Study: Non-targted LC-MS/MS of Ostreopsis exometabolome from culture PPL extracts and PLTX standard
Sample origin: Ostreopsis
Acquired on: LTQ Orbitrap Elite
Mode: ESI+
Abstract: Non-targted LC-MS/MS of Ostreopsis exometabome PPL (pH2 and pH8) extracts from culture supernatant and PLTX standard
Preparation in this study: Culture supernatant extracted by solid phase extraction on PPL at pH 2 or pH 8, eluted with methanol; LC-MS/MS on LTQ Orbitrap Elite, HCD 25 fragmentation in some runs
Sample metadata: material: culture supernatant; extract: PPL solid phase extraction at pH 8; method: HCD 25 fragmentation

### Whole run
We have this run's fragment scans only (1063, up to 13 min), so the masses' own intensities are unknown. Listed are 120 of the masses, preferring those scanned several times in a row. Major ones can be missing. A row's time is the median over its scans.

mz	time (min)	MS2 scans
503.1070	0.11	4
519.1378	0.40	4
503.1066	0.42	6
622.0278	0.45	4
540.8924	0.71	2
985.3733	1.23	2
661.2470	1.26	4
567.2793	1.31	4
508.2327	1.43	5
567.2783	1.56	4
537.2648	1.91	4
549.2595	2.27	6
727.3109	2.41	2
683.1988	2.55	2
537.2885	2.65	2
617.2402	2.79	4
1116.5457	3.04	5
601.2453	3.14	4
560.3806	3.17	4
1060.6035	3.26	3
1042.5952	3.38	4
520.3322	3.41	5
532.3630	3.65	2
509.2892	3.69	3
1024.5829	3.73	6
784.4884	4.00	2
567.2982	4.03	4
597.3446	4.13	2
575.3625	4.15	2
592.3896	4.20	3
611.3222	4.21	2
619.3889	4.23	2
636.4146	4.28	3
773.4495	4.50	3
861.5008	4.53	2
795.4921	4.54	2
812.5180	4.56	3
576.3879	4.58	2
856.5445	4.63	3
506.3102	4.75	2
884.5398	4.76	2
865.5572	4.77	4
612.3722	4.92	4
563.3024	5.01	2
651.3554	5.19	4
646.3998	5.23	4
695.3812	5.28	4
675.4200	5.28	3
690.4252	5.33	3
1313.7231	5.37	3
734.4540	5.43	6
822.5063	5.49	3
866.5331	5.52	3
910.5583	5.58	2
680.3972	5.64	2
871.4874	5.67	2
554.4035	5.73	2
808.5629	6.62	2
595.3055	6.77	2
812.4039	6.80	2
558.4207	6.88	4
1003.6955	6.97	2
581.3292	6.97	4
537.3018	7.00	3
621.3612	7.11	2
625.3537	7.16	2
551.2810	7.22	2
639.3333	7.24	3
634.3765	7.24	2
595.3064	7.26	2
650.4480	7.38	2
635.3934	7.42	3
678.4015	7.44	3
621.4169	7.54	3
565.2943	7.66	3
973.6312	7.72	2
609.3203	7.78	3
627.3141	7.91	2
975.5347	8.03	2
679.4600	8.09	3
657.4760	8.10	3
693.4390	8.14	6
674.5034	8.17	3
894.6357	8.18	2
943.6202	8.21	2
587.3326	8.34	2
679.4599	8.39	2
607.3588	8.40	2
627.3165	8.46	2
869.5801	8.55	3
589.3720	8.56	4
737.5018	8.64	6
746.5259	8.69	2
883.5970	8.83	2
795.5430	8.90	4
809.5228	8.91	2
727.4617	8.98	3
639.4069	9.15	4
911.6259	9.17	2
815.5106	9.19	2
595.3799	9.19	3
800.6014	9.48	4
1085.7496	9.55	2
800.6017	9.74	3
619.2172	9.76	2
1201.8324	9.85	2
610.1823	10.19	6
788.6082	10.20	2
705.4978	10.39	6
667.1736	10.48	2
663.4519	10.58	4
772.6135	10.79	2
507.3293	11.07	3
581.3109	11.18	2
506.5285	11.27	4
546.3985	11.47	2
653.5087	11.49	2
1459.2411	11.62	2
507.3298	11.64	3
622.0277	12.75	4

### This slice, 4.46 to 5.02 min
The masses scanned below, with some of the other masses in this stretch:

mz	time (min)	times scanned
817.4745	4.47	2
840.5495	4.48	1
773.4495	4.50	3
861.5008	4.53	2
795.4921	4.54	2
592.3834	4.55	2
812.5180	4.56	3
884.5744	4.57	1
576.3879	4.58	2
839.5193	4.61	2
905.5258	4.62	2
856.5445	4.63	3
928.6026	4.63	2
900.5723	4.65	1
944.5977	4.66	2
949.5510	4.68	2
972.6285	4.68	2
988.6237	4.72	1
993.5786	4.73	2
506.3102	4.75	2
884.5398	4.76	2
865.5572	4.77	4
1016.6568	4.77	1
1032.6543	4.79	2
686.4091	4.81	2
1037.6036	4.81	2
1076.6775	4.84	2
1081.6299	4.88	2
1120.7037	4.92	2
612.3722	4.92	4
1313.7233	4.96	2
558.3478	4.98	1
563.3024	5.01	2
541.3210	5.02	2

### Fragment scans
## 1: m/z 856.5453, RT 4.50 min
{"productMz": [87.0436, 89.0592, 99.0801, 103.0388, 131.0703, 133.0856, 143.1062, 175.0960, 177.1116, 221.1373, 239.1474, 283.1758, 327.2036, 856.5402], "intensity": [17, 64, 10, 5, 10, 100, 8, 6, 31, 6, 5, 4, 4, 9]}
Best ion formula, uncertain: C38H82NO19+. Class: Organooxygen compounds.
Ranked candidates for C38H78O19 [M+NH4]+: CCC(CO)(COCCOCCOCCOCCOCCOCCOCCOCCO)COCCOCCOCCOCCOCCOCCOCCOCCO (in silico), p=0.08; OCCOCCOCCOCCOCCOCCOCCOCCOCCCCOCCOCCOCCOCCOCCOCCOCCOCCOCCO, p=0.04; not listed, p=0.88
Annotated peaks: 856.5402 C38H82NO19+ precursor; 283.1758 C12H27O7+; 239.1474 C10H23O6+; 221.1373 C10H21O5+; 177.1116 C8H17O4+; 175.0960 C8H15O4+; 143.1062 C8H15O2+; 131.0703 C6H11O3+; 103.0388 C4H7O3+; 99.0801 C6H11O+; 89.0592 C4H9O2+; 87.0436 C4H7O2+

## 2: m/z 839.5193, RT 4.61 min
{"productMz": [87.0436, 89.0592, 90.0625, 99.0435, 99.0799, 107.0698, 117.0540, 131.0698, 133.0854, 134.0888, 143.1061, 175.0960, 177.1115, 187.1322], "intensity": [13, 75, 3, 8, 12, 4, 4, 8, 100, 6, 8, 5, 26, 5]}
Best ion formula, uncertain: C38H79O19+.
Ranked candidates for C38H78O19 [M+H]+: OCCOCCOCCOCCOCCOCCOCCOCCOCCCCOCCOCCOCCOCCOCCOCCOCCOCCOCCO, p=0.05; CCC(CO)(COCCOCCOCCOCCOCCOCCOCCOCCO)COCCOCCOCCOCCOCCOCCOCCOCCO (in silico), p=0.05; not listed, p=0.90
Annotated peaks: 187.1322 C10H19O3+; 177.1115 C8H17O4+; 175.0960 C8H15O4+; 143.1061 C8H15O2+; 131.0698 C6H11O3+; 107.0698 C4H11O3+; 99.0799 C6H11O+; 99.0435 C5H7O2+; 89.0592 C4H9O2+; 87.0436 C4H7O2+

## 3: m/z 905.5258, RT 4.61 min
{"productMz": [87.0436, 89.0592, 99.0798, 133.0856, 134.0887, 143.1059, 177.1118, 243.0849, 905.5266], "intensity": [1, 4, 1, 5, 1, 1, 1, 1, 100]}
Low-mass fragments fit 89.0592 C4H9O2+, 87.0436 C4H7O2+. Possible markers: 89.0592 (polyethylene glycol unit). No formula scored well. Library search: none.

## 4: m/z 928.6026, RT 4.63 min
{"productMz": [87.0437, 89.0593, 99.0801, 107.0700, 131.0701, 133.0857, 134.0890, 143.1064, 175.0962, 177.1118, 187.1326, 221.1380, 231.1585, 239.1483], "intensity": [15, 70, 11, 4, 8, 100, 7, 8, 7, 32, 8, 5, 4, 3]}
Low-mass fragments fit 143.1064 C8H15O2+, 131.0701 C6H11O3+, 89.0593 C4H9O2+, 87.0437 C4H7O2+. Possible markers: 89.0593 (polyethylene glycol unit). No formula scored well. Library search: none.

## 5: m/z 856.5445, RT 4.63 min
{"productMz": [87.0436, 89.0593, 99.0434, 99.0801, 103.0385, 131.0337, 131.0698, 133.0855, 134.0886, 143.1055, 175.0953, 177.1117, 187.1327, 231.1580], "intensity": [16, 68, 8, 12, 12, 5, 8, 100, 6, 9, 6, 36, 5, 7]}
Best ion formula, uncertain: C38H82NO19+. Class: Organooxygen compounds.
Ranked candidates for C38H78O19 [M+NH4]+: CCC(CO)(COCCOCCOCCOCCOCCOCCOCCOCCO)COCCOCCOCCOCCOCCOCCOCCOCCO (in silico), p=0.08; OCCOCCOCCOCCOCCOCCOCCOCCOCCCCOCCOCCOCCOCCOCCOCCOCCOCCOCCO, p=0.04; not listed, p=0.88
Annotated peaks: 231.1580 C12H23O4+; 187.1327 C10H19O3+; 177.1117 C8H17O4+; 175.0953 C8H15O4+; 143.1055 C8H15O2+; 131.0698 C6H11O3+; 131.0337 C5H7O4+; 103.0385 C4H7O3+; 99.0801 C6H11O+; 99.0434 C5H7O2+; 89.0593 C4H9O2+; 87.0436 C4H7O2+

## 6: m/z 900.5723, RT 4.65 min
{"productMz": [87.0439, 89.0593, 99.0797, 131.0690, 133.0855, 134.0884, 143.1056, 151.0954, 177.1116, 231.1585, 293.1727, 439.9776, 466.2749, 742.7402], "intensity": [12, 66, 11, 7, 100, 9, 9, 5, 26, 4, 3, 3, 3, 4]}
Best ion formula, uncertain: C40H86NO20+.
Annotated peaks: 177.1116 C8H17O4+; 151.0954 C6H15O4+; 143.1056 C8H15O2+; 99.0797 C6H11O+; 89.0593 C4H9O2+; 87.0439 C4H7O2+

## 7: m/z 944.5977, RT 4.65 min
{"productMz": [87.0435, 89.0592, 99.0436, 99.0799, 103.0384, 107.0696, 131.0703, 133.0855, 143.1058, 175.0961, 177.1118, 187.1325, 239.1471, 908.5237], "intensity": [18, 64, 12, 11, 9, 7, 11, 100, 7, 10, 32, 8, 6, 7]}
Best ion formula, uncertain: C42H90NO21+.
Annotated peaks: 187.1325 C10H19O3+; 177.1118 C8H17O4+; 175.0961 C8H15O4+; 143.1058 C8H15O2+; 131.0703 C6H11O3+; 107.0696 C4H11O3+; 103.0384 C4H7O3+; 99.0799 C6H11O+; 99.0436 C5H7O2+; 89.0592 C4H9O2+; 87.0435 C4H7O2+

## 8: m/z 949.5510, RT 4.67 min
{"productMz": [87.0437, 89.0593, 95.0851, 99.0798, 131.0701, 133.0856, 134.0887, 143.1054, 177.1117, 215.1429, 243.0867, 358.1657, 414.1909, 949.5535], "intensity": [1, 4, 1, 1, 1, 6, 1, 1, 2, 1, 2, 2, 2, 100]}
Low-mass fragments fit 131.0701 C6H11O3+, 95.0851 C7H11+, 89.0593 C4H9O2+, 87.0437 C4H7O2+. Possible markers: 89.0593 (polyethylene glycol unit). No formula scored well. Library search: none.

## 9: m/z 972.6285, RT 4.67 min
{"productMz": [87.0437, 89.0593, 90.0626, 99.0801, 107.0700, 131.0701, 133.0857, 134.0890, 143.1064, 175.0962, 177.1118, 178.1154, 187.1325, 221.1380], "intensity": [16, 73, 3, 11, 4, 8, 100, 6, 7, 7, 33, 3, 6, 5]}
Best ion formula, uncertain: C44H94NO21+.
Annotated peaks: 221.1380 C10H21O5+; 187.1325 C10H19O3+; 177.1118 C8H17O4+; 175.0962 C8H15O4+; 143.1064 C8H15O2+; 131.0701 C6H11O3+; 107.0700 C4H11O3+; 99.0801 C6H11O+; 89.0593 C4H9O2+; 87.0437 C4H7O2+

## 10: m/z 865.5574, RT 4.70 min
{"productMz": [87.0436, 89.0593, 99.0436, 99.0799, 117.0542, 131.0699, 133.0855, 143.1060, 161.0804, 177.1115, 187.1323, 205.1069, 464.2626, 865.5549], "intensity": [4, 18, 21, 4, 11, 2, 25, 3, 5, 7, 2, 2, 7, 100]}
Low-mass fragments fit 117.0542 C5H9O3+, 89.0593 C4H9O2+, 87.0436 C4H7O2+. Possible markers: 89.0593 (polyethylene glycol unit). No formula scored well. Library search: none.

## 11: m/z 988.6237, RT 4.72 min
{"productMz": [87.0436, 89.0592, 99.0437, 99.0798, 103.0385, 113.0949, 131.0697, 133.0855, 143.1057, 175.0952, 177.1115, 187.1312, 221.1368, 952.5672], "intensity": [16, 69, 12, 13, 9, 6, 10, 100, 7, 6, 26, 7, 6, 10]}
Best ion formula, uncertain: C44H94NO22+.
Ranked candidates for C44H90O22 [M+NH4]+: OCCOCCOCCOCCOCCOCCOCCOCCOCCOCCOCCCCOCCOCCOCCOCCOCCOCCOCCOCCOCCOCCO, p=0.08; CCOCCOCCOCCOCCOCCOCCOCCOCCOCCOCCOCCOCCOCCOCCOCCOCCOCCOCCOCCOCCOCCO (in silico), p=0.08; not listed, p=0.84
Annotated peaks: 177.1115 C8H17O4+; 175.0952 C8H15O4+; 143.1057 C8H15O2+; 131.0697 C6H11O3+; 103.0385 C4H7O3+; 99.0798 C6H11O+; 99.0437 C5H7O2+; 89.0592 C4H9O2+; 87.0436 C4H7O2+

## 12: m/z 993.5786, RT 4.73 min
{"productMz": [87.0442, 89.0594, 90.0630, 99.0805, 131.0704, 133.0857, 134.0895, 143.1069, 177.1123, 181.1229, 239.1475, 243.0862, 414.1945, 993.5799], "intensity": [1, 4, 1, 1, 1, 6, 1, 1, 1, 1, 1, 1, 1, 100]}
Low-mass fragments fit 143.1069 C8H15O2+, 131.0704 C6H11O3+, 99.0805 C6H11O+, 89.0594 C4H9O2+, 87.0442 C4H7O2+. Possible markers: 89.0594 (polyethylene glycol unit). No formula scored well. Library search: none.

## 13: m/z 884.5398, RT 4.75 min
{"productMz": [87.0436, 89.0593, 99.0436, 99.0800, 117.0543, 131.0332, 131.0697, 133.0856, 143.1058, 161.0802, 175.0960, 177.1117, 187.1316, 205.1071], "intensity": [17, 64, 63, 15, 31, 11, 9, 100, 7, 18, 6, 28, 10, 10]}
Low-mass fragments fit 117.0543 C5H9O3+, 89.0593 C4H9O2+, 87.0436 C4H7O2+. Possible markers: 89.0593 (polyethylene glycol unit). No formula scored well. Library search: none.

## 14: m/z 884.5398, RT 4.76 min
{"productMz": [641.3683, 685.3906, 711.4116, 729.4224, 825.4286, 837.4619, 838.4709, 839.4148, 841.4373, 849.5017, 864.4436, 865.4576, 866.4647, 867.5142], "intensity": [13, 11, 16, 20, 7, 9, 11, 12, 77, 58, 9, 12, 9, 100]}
Mass differences fit NH3 to 867.5142, H2O + NH3 to 849.5017. No formula scored well. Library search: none.

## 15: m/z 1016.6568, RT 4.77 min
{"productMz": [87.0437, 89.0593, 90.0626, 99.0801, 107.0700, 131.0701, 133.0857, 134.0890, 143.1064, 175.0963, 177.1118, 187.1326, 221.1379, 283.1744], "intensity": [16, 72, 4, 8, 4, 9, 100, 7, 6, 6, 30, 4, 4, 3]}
Low-mass fragments fit 143.1064 C8H15O2+, 131.0701 C6H11O3+, 89.0593 C4H9O2+, 87.0437 C4H7O2+. Possible markers: 89.0593 (polyethylene glycol unit). No formula scored well. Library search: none.

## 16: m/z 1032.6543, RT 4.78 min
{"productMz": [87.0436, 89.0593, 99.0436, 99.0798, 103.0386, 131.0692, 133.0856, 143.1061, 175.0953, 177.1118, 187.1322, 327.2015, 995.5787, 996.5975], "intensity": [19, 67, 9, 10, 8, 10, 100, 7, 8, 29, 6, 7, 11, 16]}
Low-mass fragments fit 103.0386 C4H7O3+, 89.0593 C4H9O2+, 87.0436 C4H7O2+. Possible markers: 89.0593 (polyethylene glycol unit). No formula scored well. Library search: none.

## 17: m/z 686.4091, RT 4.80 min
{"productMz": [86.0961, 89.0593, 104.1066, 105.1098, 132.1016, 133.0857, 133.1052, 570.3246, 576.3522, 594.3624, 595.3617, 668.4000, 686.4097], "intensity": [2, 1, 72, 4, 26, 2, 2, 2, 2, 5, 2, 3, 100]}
Formula candidates: C35H60NO12+ 0.76. If right, neutral C35H59NO12, [M+H]+. Assuming C35H60NO12+: fragment formulas: 668.4000 C35H58NO11+, 594.3624 C32H52NO9+, 132.1016 C6H14NO2+, 104.1066 C5H14NO+. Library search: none.

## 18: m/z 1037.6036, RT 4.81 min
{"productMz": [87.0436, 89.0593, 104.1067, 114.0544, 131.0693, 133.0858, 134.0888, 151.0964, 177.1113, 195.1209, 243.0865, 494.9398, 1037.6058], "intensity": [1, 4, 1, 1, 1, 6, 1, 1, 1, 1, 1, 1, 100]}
Low-mass fragments fit 114.0544 C5H8NO2+, 104.1067 C5H14NO+, 89.0593 C4H9O2+, 87.0436 C4H7O2+. Possible markers: 89.0593 (polyethylene glycol unit). No formula scored well. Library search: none.

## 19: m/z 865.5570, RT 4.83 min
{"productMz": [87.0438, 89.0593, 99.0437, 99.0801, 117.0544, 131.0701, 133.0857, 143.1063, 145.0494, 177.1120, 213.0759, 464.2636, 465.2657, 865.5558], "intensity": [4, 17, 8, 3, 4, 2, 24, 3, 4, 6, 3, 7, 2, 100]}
Low-mass fragments fit 131.0701 C6H11O3+, 117.0544 C5H9O3+, 89.0593 C4H9O2+, 87.0438 C4H7O2+. Possible markers: 89.0593 (polyethylene glycol unit). No formula scored well. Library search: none.

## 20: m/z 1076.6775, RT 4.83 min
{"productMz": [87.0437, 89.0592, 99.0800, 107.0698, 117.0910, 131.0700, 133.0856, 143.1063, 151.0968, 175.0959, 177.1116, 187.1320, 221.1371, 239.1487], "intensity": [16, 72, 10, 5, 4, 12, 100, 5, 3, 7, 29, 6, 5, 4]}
Best ion formula, uncertain: C48H102NO24+. Class: Organooxygen compounds.
Ranked candidates for C48H98O24 [M+NH4]+: OCCOCCOCCOCCOCCOCCOCCOCCOCCOCCOCCOCCCCOCCOCCOCCOCCOCCOCCOCCOCCOCCOCCOCCO, p=0.15; CCC(COCCOCCOCCOCCOCCOCCOCCO)(COCCOCCOCCOCCOCCOCCOCCO)COCCOCCOCCOCCOCCOCCOCCO (in silico), p=0.06; not listed, p=0.79
Annotated peaks: 221.1371 C10H21O5+; 187.1320 C10H19O3+; 177.1116 C8H17O4+; 175.0959 C8H15O4+; 143.1063 C8H15O2+; 131.0700 C6H11O3+; 107.0698 C4H11O3+; 99.0800 C6H11O+; 89.0592 C4H9O2+; 87.0437 C4H7O2+

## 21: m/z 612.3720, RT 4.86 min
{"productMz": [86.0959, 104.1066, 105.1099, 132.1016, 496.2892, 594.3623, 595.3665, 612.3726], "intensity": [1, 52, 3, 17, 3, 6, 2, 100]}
Mass differences fit H2O to 594.3623. Formula candidates: C32H54NO10+ 0.72. Assuming C32H54NO10+: fragments: 594.3623 C32H52NO9+, 496.2892 C26H42NO8+, 132.1016 C6H14NO2+, 104.1066 C5H14NO+. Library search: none.

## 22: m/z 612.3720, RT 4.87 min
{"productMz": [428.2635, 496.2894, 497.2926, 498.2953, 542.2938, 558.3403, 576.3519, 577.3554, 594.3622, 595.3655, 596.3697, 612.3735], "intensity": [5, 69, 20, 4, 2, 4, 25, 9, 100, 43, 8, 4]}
Mass differences fit H2O to 594.3622, 2 H2O to 576.3519. Formula candidates: C30H55NNaO10+ 0.36. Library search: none.

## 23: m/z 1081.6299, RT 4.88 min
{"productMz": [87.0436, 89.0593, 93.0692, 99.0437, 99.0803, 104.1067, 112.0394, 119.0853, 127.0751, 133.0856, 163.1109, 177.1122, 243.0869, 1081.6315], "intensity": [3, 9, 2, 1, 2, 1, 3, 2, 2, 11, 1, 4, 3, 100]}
Low-mass fragments fit 127.0751 C7H11O2+, 119.0853 C9H11+, 112.0394 C5H6NO2+, 104.1067 C5H14NO+, 99.0803 C6H11O+, 93.0692 C7H9+, 89.0593 C4H9O2+, 87.0436 C4H7O2+. Possible markers: 89.0593 (polyethylene glycol unit). No formula scored well. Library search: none.

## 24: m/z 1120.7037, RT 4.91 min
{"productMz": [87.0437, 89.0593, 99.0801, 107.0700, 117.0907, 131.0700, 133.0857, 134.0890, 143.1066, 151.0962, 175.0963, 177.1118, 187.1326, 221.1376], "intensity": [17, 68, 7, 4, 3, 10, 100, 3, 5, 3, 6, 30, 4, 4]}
Low-mass fragments fit 131.0700 C6H11O3+, 89.0593 C4H9O2+, 87.0437 C4H7O2+. Possible markers: 89.0593 (polyethylene glycol unit). No formula scored well. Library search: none.

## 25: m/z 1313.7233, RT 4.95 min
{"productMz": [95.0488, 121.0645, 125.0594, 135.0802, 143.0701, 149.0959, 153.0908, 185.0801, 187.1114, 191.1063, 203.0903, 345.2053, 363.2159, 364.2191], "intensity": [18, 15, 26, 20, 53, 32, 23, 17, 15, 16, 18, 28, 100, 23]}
Low-mass fragments fit 149.0959 C10H13O+, 143.0701 C7H11O3+, 135.0802 C9H11O+, 121.0645 C8H9O+. No formula scored well. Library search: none.

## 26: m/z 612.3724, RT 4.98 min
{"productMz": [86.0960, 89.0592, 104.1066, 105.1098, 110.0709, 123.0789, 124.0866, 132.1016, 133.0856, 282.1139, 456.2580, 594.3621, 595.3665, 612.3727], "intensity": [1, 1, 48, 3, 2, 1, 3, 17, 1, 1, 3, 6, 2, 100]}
Mass differences fit H2O to 594.3621. Low-mass fragments fit 124.0866 C6H10N3+, 104.1066 C5H14NO+. Possible markers: 104.1066 (choline). Formula candidates: C31H51N5NaO6+ 0.16. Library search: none.

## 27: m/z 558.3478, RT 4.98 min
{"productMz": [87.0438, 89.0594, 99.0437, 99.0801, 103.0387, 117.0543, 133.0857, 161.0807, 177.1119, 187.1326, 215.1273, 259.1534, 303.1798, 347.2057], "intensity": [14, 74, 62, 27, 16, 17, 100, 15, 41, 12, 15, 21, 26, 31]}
Ion C25H52NO12+, likely [M+NH4]+ of C25H48O12; structure open.
Annotated peaks: 303.1798 C15H27O6+; 259.1534 C13H23O5+; 215.1273 C11H19O4+; 187.1326 C10H19O3+; 177.1119 C8H17O4+; 161.0807 C7H13O4+; 117.0543 C5H9O3+; 103.0387 C4H7O3+; 99.0801 C6H11O+; 99.0437 C5H7O2+; 89.0594 C4H9O2+; 87.0438 C4H7O2+

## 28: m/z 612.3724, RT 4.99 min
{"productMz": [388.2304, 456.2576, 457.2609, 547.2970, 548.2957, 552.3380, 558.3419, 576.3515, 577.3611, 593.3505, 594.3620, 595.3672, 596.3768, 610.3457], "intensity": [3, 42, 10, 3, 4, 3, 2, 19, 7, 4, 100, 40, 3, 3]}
Mass differences fit H2O to 594.3620, 2 H2O to 576.3515. No formula scored well. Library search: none.

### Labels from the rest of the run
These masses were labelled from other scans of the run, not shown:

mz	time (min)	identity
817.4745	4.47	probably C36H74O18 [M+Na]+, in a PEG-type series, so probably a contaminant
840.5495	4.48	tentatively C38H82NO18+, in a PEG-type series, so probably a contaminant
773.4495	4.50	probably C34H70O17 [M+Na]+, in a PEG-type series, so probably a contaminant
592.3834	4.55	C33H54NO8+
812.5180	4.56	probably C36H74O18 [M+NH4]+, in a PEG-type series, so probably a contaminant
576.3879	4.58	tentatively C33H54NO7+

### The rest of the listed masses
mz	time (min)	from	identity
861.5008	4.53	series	likely a PEG-type polymer or detergent, in a series with steps of C2H4O
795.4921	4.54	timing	probably [M+H]+ of the molecule that gives 817.4745 (C36H74O18), in a PEG-type series, so probably a contaminant
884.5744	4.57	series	likely a PEG-type polymer or detergent, in a series with steps of C2H4O
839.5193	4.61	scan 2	tentatively C38H79O19+, in a PEG-type series, so probably a contaminant
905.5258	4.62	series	likely a PEG-type polymer or detergent, in a series with steps of C2H4O
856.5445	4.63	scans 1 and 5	tentatively C38H82NO19+, in a PEG-type series, so probably a contaminant
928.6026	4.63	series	likely a PEG-type polymer or detergent, in a series with steps of C2H4O
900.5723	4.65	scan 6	tentatively C40H86NO20+, in a PEG-type series, so probably a contaminant
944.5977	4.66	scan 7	tentatively C42H90NO21+, in a PEG-type series, so probably a contaminant
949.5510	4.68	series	likely a PEG-type polymer or detergent, in a series with steps of C2H4O
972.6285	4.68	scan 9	tentatively C44H94NO21+, in a PEG-type series, so probably a contaminant
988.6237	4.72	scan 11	tentatively C44H94NO22+, in a PEG-type series, so probably a contaminant
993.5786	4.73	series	likely a PEG-type polymer or detergent, in a series with steps of C2H4O
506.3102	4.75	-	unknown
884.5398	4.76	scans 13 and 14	unknown
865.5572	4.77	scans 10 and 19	unknown
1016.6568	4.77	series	likely a PEG-type polymer or detergent, in a series with steps of C2H4O
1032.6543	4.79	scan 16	unknown
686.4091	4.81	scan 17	unknown
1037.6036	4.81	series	likely a PEG-type polymer or detergent, in a series with steps of C2H4O
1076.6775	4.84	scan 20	tentatively C48H102NO24+
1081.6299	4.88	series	likely a PEG-type polymer or detergent, in a series with steps of C2H4O
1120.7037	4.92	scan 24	unknown
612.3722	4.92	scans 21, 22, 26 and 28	unknown
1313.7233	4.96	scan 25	unknown
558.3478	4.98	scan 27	probably C25H48O12 [M+NH4]+, in a PEG-type series, so probably a contaminant
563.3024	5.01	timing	probably [M+Na]+ of the molecule that gives 558.3478 (C25H48O12), in a PEG-type series, so probably a contaminant
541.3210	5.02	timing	probably [M+H]+ of the molecule that gives 558.3478 (C25H48O12), in a PEG-type series, so probably a contaminant

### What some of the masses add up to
- At 4.47 min, 2 masses probably come from one molecule, C36H74O18, in a PEG-type series, so probably a contaminant: 817.4745 [M+Na]+ and 795.4921 [M+H]+.
- At 4.98 min, 3 masses probably come from one molecule, C25H48O12, in a PEG-type series, so probably a contaminant: 558.3478 [M+NH4]+, 541.3210 [M+H]+ and 563.3024 [M+Na]+.